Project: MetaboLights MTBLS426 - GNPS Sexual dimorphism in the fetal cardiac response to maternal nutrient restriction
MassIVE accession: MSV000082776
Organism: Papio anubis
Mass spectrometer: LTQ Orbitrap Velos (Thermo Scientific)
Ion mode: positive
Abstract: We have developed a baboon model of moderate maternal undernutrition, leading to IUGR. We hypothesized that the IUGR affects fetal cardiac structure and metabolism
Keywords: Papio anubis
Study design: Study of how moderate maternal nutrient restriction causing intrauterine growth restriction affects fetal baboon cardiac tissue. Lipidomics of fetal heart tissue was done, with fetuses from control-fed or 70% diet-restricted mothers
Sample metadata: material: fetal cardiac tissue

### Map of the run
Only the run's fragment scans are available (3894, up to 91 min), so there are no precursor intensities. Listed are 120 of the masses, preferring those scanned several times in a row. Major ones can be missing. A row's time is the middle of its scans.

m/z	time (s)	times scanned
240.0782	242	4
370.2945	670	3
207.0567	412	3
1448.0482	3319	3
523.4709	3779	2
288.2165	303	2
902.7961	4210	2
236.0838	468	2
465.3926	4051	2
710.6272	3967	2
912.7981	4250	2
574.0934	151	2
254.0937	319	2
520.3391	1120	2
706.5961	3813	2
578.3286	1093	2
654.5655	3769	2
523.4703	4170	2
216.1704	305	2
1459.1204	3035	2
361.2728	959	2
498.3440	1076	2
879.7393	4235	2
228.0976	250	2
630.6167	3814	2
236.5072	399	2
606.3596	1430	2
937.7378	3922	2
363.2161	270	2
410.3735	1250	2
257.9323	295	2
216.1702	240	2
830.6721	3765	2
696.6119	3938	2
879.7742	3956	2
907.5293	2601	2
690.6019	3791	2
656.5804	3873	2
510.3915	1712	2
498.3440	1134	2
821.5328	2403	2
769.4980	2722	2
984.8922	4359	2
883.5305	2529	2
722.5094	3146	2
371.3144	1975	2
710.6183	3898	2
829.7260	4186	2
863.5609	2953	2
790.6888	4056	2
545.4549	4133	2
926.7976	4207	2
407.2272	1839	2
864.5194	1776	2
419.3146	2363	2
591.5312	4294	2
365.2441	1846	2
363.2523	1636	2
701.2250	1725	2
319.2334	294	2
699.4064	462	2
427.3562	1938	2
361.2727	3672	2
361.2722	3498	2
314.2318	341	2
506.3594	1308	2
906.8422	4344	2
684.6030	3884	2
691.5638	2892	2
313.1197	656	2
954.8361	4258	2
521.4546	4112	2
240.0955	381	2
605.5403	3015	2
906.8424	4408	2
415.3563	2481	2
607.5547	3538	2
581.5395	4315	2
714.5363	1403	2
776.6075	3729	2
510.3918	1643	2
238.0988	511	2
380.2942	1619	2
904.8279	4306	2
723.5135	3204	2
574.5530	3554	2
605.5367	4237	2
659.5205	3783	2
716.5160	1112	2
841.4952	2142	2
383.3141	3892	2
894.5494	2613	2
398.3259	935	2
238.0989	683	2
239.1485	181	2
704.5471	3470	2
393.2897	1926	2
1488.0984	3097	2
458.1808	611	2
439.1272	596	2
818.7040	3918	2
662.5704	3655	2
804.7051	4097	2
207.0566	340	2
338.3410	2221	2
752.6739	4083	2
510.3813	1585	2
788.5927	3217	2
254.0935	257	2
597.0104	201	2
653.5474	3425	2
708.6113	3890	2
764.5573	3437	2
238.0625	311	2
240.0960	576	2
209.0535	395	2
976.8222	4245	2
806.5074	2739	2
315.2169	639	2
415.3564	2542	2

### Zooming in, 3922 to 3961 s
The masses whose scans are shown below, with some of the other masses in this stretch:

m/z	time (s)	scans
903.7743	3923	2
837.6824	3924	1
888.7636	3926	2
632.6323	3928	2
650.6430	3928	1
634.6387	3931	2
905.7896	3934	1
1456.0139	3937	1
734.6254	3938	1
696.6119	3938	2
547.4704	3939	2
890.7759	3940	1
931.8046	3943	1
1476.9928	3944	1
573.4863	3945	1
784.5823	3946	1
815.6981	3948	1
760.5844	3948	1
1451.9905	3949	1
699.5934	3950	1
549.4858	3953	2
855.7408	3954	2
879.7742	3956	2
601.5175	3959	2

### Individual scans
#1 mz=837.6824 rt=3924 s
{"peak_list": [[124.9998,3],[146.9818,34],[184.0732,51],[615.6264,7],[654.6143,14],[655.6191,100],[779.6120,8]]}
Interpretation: Composition C47H95N2NaO6P+; not identified further.
Peak assignments:
  146.9818 = C2H5NaO4P+

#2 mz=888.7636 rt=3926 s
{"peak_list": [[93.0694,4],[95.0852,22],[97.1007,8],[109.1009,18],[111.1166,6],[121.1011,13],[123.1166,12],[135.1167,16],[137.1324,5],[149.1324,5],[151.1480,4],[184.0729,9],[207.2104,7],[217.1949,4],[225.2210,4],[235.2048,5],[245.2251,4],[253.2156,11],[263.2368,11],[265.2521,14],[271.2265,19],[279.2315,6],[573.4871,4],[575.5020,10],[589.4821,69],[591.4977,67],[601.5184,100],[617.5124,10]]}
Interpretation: Ion C55H102NO7+, likely [M+NH4]+ of C55H98O7; structure open. Likely class: Glycerolipids.
Peak assignments:
  95.0852 = C7H11+
  97.1007 = C7H13+
  109.1009 = C8H13+
  111.1166 = C8H15+
  121.1011 = C9H13+
  123.1166 = C9H15+
  135.1167 = C10H15+
  137.1324 = C10H17+
  149.1324 = C11H17+
  151.1480 = C11H19+
  207.2104 = C15H27+
  217.1949 = C16H25+
  225.2210 = C15H29O+
  235.2048 = C16H27O+
  245.2251 = C18H29+
  253.2156 = C16H29O2+
  263.2368 = C18H31O+
  265.2521 = C18H33O+
  271.2265 = C16H31O3+
  279.2315 = C18H31O2+
  573.4871 = C37H65O4+
  575.5020 = C37H67O4+
  589.4821 = C37H65O5+
  591.4977 = C37H67O5+
  601.5184 = C39H69O4+
  617.5124 = C39H69O5+

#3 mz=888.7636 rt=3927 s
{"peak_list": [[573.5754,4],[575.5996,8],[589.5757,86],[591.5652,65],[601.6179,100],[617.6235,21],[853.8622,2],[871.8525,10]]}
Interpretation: Composition C55H102NO7+; not identified further. Likely class: Glycerolipids. A better scan would help confirm this.
Peak assignments:
  617.6235 = C42H81O2+

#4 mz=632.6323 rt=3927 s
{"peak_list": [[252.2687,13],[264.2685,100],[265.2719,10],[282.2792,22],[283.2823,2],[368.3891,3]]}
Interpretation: Cer 18:1;O2/24:0, C42H83NO3, [M+H-H2O]+; ceramide by its class-specific fragments. Double-bond positions are not determined.
Peak assignments:
  252.2687 = C17H34N+
  264.2685 = C18H34N+
  282.2792 = C18H36NO+

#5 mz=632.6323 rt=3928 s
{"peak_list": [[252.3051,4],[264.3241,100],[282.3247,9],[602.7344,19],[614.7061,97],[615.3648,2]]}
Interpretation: Composition C42H82NO2+; not identified further. A better scan would help confirm this. Some main peaks are unassigned, so the spectrum may be mixed.

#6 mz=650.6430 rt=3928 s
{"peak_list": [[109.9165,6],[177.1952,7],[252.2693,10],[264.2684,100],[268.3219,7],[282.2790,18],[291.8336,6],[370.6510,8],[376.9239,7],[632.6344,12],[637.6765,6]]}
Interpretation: Appears at about the same time as scan 4, and the two masses fit one molecule, C42H83NO3, as [M+H-H2O]+ there and [M+H]+ here. ceramide; Cer 18:1;O2/24:0; C42H83NO3; [M+H]+.
Peak assignments:
  252.2693 = C17H34N+
  264.2684 = C18H34N+
  282.2790 = C18H36NO+
  632.6344 = C42H82NO2+ (loss of H2O)

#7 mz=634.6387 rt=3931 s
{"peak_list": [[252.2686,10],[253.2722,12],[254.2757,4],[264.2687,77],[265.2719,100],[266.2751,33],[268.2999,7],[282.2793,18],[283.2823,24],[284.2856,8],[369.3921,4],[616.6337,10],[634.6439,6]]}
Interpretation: Composition C42H82NO2+; not identified further. What was isolated is the M+2 isotope of that ion.

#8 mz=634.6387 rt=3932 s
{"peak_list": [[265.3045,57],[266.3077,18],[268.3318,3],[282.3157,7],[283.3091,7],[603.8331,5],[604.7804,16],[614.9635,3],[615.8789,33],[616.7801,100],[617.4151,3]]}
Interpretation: Ion formula probably C42H82NO2+. What was isolated is the M+2 isotope of that ion.

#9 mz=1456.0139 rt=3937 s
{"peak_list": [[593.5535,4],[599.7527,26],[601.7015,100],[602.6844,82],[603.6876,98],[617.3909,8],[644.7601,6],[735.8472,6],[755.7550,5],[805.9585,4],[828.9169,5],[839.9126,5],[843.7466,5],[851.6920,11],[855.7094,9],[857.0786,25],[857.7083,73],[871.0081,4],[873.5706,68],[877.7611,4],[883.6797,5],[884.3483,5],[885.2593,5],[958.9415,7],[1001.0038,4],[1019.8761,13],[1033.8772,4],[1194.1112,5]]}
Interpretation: Ion formula probably C81H149O17P2+. Another ion of the same compound would help confirm this. Some main peaks are unassigned, so the spectrum may be mixed.

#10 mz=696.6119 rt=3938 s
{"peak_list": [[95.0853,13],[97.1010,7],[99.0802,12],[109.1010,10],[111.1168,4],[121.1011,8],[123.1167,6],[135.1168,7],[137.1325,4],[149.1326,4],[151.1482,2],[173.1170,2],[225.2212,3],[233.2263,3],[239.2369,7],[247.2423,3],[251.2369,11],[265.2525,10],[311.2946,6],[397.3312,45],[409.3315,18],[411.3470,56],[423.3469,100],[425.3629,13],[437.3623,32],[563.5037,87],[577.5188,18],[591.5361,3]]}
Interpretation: Level 3: TG 39:1 | C42H78O6 | [M+NH4]+. Sum composition; the individual chains are not resolved.
Peak assignments:
  95.0853 = C7H11+
  97.1010 = C7H13+
  99.0802 = C6H11O+
  109.1010 = C8H13+
  111.1168 = C8H15+
  121.1011 = C9H13+
  123.1167 = C9H15+
  135.1168 = C10H15+
  137.1325 = C10H17+
  149.1326 = C11H17+
  239.2369 = C16H31O+
  251.2369 = C17H31O+
  265.2525 = C18H33O+
  311.2946 = C20H39O2+
  397.3312 = C24H45O4+
  409.3315 = C25H45O4+
  411.3470 = C25H47O4+
  423.3469 = C26H47O4+
  425.3629 = C26H49O4+
  437.3623 = C27H49O4+
  563.5037 = C36H67O4+ (loss of C6H15NO2)
  577.5188 = C37H69O4+ (loss of C5H13NO2)

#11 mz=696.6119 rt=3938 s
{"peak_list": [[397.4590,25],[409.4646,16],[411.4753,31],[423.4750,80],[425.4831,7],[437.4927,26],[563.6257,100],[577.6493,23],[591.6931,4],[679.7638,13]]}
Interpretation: Composition C42H82NO6+; not identified further. A better scan would help confirm this.

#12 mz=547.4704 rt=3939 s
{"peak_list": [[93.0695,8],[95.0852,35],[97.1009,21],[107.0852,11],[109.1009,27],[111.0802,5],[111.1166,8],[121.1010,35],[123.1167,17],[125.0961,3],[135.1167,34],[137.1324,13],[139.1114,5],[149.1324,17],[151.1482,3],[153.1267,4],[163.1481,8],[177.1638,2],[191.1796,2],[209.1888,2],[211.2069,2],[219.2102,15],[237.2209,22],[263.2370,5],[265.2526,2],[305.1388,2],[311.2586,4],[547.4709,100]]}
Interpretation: Ion C35H63O4+, likely [M+H-H2O]+ of C35H64O5; structure open. Likely class: Glycerolipids.
Peak assignments:
  93.0695 = C7H9+
  95.0852 = C7H11+
  97.1009 = C7H13+
  107.0852 = C8H11+
  109.1009 = C8H13+
  111.0802 = C7H11O+
  111.1166 = C8H15+
  121.1010 = C9H13+
  123.1167 = C9H15+
  125.0961 = C8H13O+
  135.1167 = C10H15+
  137.1324 = C10H17+
  139.1114 = C9H15O+
  149.1324 = C11H17+
  151.1482 = C11H19+
  153.1267 = C10H17O+
  163.1481 = C12H19+
  177.1638 = C13H21+
  191.1796 = C14H23+
  209.1888 = C14H25O+
  219.2102 = C16H27+
  237.2209 = C16H29O+
  263.2370 = C18H31O+
  265.2526 = C18H33O+
  311.2586 = C19H35O3+
  547.4709 = precursor

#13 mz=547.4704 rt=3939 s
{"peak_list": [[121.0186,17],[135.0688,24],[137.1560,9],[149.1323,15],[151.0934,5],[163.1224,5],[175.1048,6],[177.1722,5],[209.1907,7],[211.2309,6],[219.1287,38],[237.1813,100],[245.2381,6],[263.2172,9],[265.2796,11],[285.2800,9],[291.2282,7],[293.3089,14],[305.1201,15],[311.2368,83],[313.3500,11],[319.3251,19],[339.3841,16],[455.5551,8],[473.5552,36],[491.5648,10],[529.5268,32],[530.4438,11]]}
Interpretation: Composition C35H63O4+; not identified further. A better scan would help confirm this. Some main peaks are unassigned, so the spectrum may be mixed.

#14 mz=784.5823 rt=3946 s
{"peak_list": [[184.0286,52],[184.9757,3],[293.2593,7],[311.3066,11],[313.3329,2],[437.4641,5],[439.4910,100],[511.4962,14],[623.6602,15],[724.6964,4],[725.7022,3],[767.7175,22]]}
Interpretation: Ion formula probably C44H83NO8P+.

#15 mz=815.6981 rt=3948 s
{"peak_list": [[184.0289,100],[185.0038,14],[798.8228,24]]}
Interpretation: Probably SM 42:1;O2, C47H95N2O6P, as [M+H]+.
Peak assignments:
  184.0289 = C8H9O3P+•

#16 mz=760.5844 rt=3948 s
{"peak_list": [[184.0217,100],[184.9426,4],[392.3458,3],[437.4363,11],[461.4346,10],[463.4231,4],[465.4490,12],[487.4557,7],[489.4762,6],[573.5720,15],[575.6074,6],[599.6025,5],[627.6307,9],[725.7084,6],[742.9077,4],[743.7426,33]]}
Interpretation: Ion formula probably C42H83NO8P+. A better scan would help confirm this.

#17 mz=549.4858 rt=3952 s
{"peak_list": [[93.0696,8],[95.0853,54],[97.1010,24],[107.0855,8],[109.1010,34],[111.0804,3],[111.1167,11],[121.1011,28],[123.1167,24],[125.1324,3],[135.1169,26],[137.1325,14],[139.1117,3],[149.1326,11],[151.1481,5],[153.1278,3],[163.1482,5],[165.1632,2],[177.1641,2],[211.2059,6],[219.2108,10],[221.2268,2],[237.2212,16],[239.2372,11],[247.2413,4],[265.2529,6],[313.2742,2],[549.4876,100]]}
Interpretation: Composition C35H65O4+; not identified further. Likely class: Glycerolipids.
Peak assignments:
  93.0696 = C7H9+
  95.0853 = C7H11+
  97.1010 = C7H13+
  107.0855 = C8H11+
  109.1010 = C8H13+
  111.0804 = C7H11O+
  111.1167 = C8H15+
  121.1011 = C9H13+
  123.1167 = C9H15+
  125.1324 = C9H17+
  135.1169 = C10H15+
  137.1325 = C10H17+
  139.1117 = C9H15O+
  149.1326 = C11H17+
  151.1481 = C11H19+
  153.1278 = C10H17O+
  163.1482 = C12H19+
  165.1632 = C12H21+
  211.2059 = C14H27O+
  219.2108 = C16H27+
  221.2268 = C16H29+
  237.2212 = C16H29O+
  239.2372 = C16H31O+
  247.2413 = C18H31+
  265.2529 = C18H33O+
  313.2742 = C19H37O3+
  549.4876 = precursor

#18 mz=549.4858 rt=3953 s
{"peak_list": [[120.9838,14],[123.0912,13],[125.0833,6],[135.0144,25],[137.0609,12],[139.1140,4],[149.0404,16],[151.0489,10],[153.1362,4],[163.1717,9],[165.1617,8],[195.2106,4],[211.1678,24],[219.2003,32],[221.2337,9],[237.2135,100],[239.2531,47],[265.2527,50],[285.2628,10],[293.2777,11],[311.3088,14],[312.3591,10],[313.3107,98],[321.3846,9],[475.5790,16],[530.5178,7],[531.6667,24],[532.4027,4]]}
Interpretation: Ion formula probably C35H65O4+. Some main peaks are unassigned, so the spectrum may be mixed.

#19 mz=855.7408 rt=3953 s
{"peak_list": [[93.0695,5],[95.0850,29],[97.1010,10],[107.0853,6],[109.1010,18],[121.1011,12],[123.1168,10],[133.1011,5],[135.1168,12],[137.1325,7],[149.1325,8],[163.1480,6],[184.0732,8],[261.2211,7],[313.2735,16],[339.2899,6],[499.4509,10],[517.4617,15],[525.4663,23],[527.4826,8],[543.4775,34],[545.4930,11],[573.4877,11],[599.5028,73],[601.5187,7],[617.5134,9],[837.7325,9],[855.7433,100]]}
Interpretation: Ion C55H99O6+, likely [M+H]+ of C55H98O6; structure open. Likely class: Glycerolipids.
Peak assignments:
  93.0695 = C7H9+
  95.0850 = C7H11+
  97.1010 = C7H13+
  107.0853 = C8H11+
  109.1010 = C8H13+
  121.1011 = C9H13+
  123.1168 = C9H15+
  133.1011 = C10H13+
  135.1168 = C10H15+
  137.1325 = C10H17+
  149.1325 = C11H17+
  163.1480 = C12H19+
  261.2211 = C18H29O+
  313.2735 = C19H37O3+
  339.2899 = C21H39O3+
  499.4509 = C34H59O2+
  517.4617 = C34H61O3+
  525.4663 = C36H61O2+
  527.4826 = C36H63O2+
  543.4775 = C36H63O3+
  545.4930 = C36H65O3+
  573.4877 = C37H65O4+
  599.5028 = C39H67O4+
  601.5187 = C39H69O4+
  617.5134 = C39H69O5+
  837.7325 = C55H97O5+ (loss of H2O)
  855.7433 = precursor

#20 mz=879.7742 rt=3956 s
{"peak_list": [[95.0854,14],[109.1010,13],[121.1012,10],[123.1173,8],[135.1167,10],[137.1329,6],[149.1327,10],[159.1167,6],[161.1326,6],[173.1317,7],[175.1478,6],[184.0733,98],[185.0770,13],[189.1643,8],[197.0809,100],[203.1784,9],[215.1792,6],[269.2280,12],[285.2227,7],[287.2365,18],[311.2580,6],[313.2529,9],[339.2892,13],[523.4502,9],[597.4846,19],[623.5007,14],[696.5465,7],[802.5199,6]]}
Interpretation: By mass alone: 173.1317 C13H17+, 161.1326 C12H17+, 159.1167 C12H15+, 149.1327 C11H17+, 137.1329 C10H17+, 135.1167 C10H15+, 123.1173 C9H15+, 121.1012 C9H13+, 109.1010 C8H13+, 95.0854 C7H11+.

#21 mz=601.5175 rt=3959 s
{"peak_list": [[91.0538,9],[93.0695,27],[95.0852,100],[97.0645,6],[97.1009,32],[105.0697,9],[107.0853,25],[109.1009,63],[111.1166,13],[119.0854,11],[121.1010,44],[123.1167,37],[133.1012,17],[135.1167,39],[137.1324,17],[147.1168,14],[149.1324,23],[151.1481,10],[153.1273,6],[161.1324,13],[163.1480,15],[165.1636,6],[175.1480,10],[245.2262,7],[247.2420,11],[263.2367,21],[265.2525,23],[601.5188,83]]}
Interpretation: Ion C39H69O4+, likely [M+H-H2O]+ of C39H70O5; structure open.
Peak assignments:
  91.0538 = C7H7+
  93.0695 = C7H9+
  95.0852 = C7H11+
  97.0645 = C6H9O+
  97.1009 = C7H13+
  105.0697 = C8H9+
  107.0853 = C8H11+
  109.1009 = C8H13+
  111.1166 = C8H15+
  119.0854 = C9H11+
  121.1010 = C9H13+
  123.1167 = C9H15+
  133.1012 = C10H13+
  135.1167 = C10H15+
  137.1324 = C10H17+
  147.1168 = C11H15+
  149.1324 = C11H17+
  151.1481 = C11H19+
  153.1273 = C10H17O+
  161.1324 = C12H17+
  163.1480 = C12H19+
  165.1636 = C12H21+
  175.1480 = C13H19+
  245.2262 = C18H29+
  247.2420 = C18H31+
  263.2367 = C18H31O+
  265.2525 = C18H33O+
  601.5188 = precursor

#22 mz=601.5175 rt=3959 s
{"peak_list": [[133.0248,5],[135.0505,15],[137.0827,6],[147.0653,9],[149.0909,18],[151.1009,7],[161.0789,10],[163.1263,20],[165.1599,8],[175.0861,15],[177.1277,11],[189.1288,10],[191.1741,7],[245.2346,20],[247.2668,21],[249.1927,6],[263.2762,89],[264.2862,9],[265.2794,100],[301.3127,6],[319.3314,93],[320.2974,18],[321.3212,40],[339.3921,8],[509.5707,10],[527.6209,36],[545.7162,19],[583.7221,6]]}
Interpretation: Ion formula probably C39H69O4+. A better scan would help confirm this. Some main peaks are unassigned, so the spectrum may be mixed.

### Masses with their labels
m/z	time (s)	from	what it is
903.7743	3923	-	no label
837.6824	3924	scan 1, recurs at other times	C47H95N2NaO6P+ (perhaps background, or a peak's tail)
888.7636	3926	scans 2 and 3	probably C55H98O7 [M+NH4]+
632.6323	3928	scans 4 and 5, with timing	probably [M+H-H2O]+ of the molecule that gives 650.6430 (Cer 18:1;O2/24:0)
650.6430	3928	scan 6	Cer 18:1;O2/24:0, C42H83NO3 [M+H]+
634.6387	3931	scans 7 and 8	perhaps an isotope peak of C42H82NO2+
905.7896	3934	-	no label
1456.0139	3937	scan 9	tentatively C81H149O17P2+ (the spectrum may be mixed)
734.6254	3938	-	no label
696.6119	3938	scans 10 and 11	TG 39:1, C42H78O6 [M+NH4]+
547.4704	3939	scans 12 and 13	probably C35H64O5 [M+H-H2O]+
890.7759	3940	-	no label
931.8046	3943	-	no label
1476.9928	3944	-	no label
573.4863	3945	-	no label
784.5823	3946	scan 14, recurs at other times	tentatively C44H83NO8P+ (perhaps background, or a peak's tail)
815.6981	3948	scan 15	likely SM 42:1;O2, C47H95N2O6P [M+H]+
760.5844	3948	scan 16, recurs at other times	tentatively C42H83NO8P+ (perhaps background, or a peak's tail)
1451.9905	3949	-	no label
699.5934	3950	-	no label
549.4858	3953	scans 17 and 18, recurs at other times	C35H65O4+ (perhaps background, or a peak's tail)
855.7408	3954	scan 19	probably C55H98O6 [M+H]+
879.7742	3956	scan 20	no label
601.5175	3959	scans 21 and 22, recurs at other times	probably C39H70O5 [M+H-H2O]+ (perhaps background, or a peak's tail)

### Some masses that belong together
- At 3928 s, 2 masses probably come from one molecule, Cer 18:1;O2/24:0 (C42H83NO3): 650.6430 [M+H]+ and 632.6323 [M+H-H2O]+.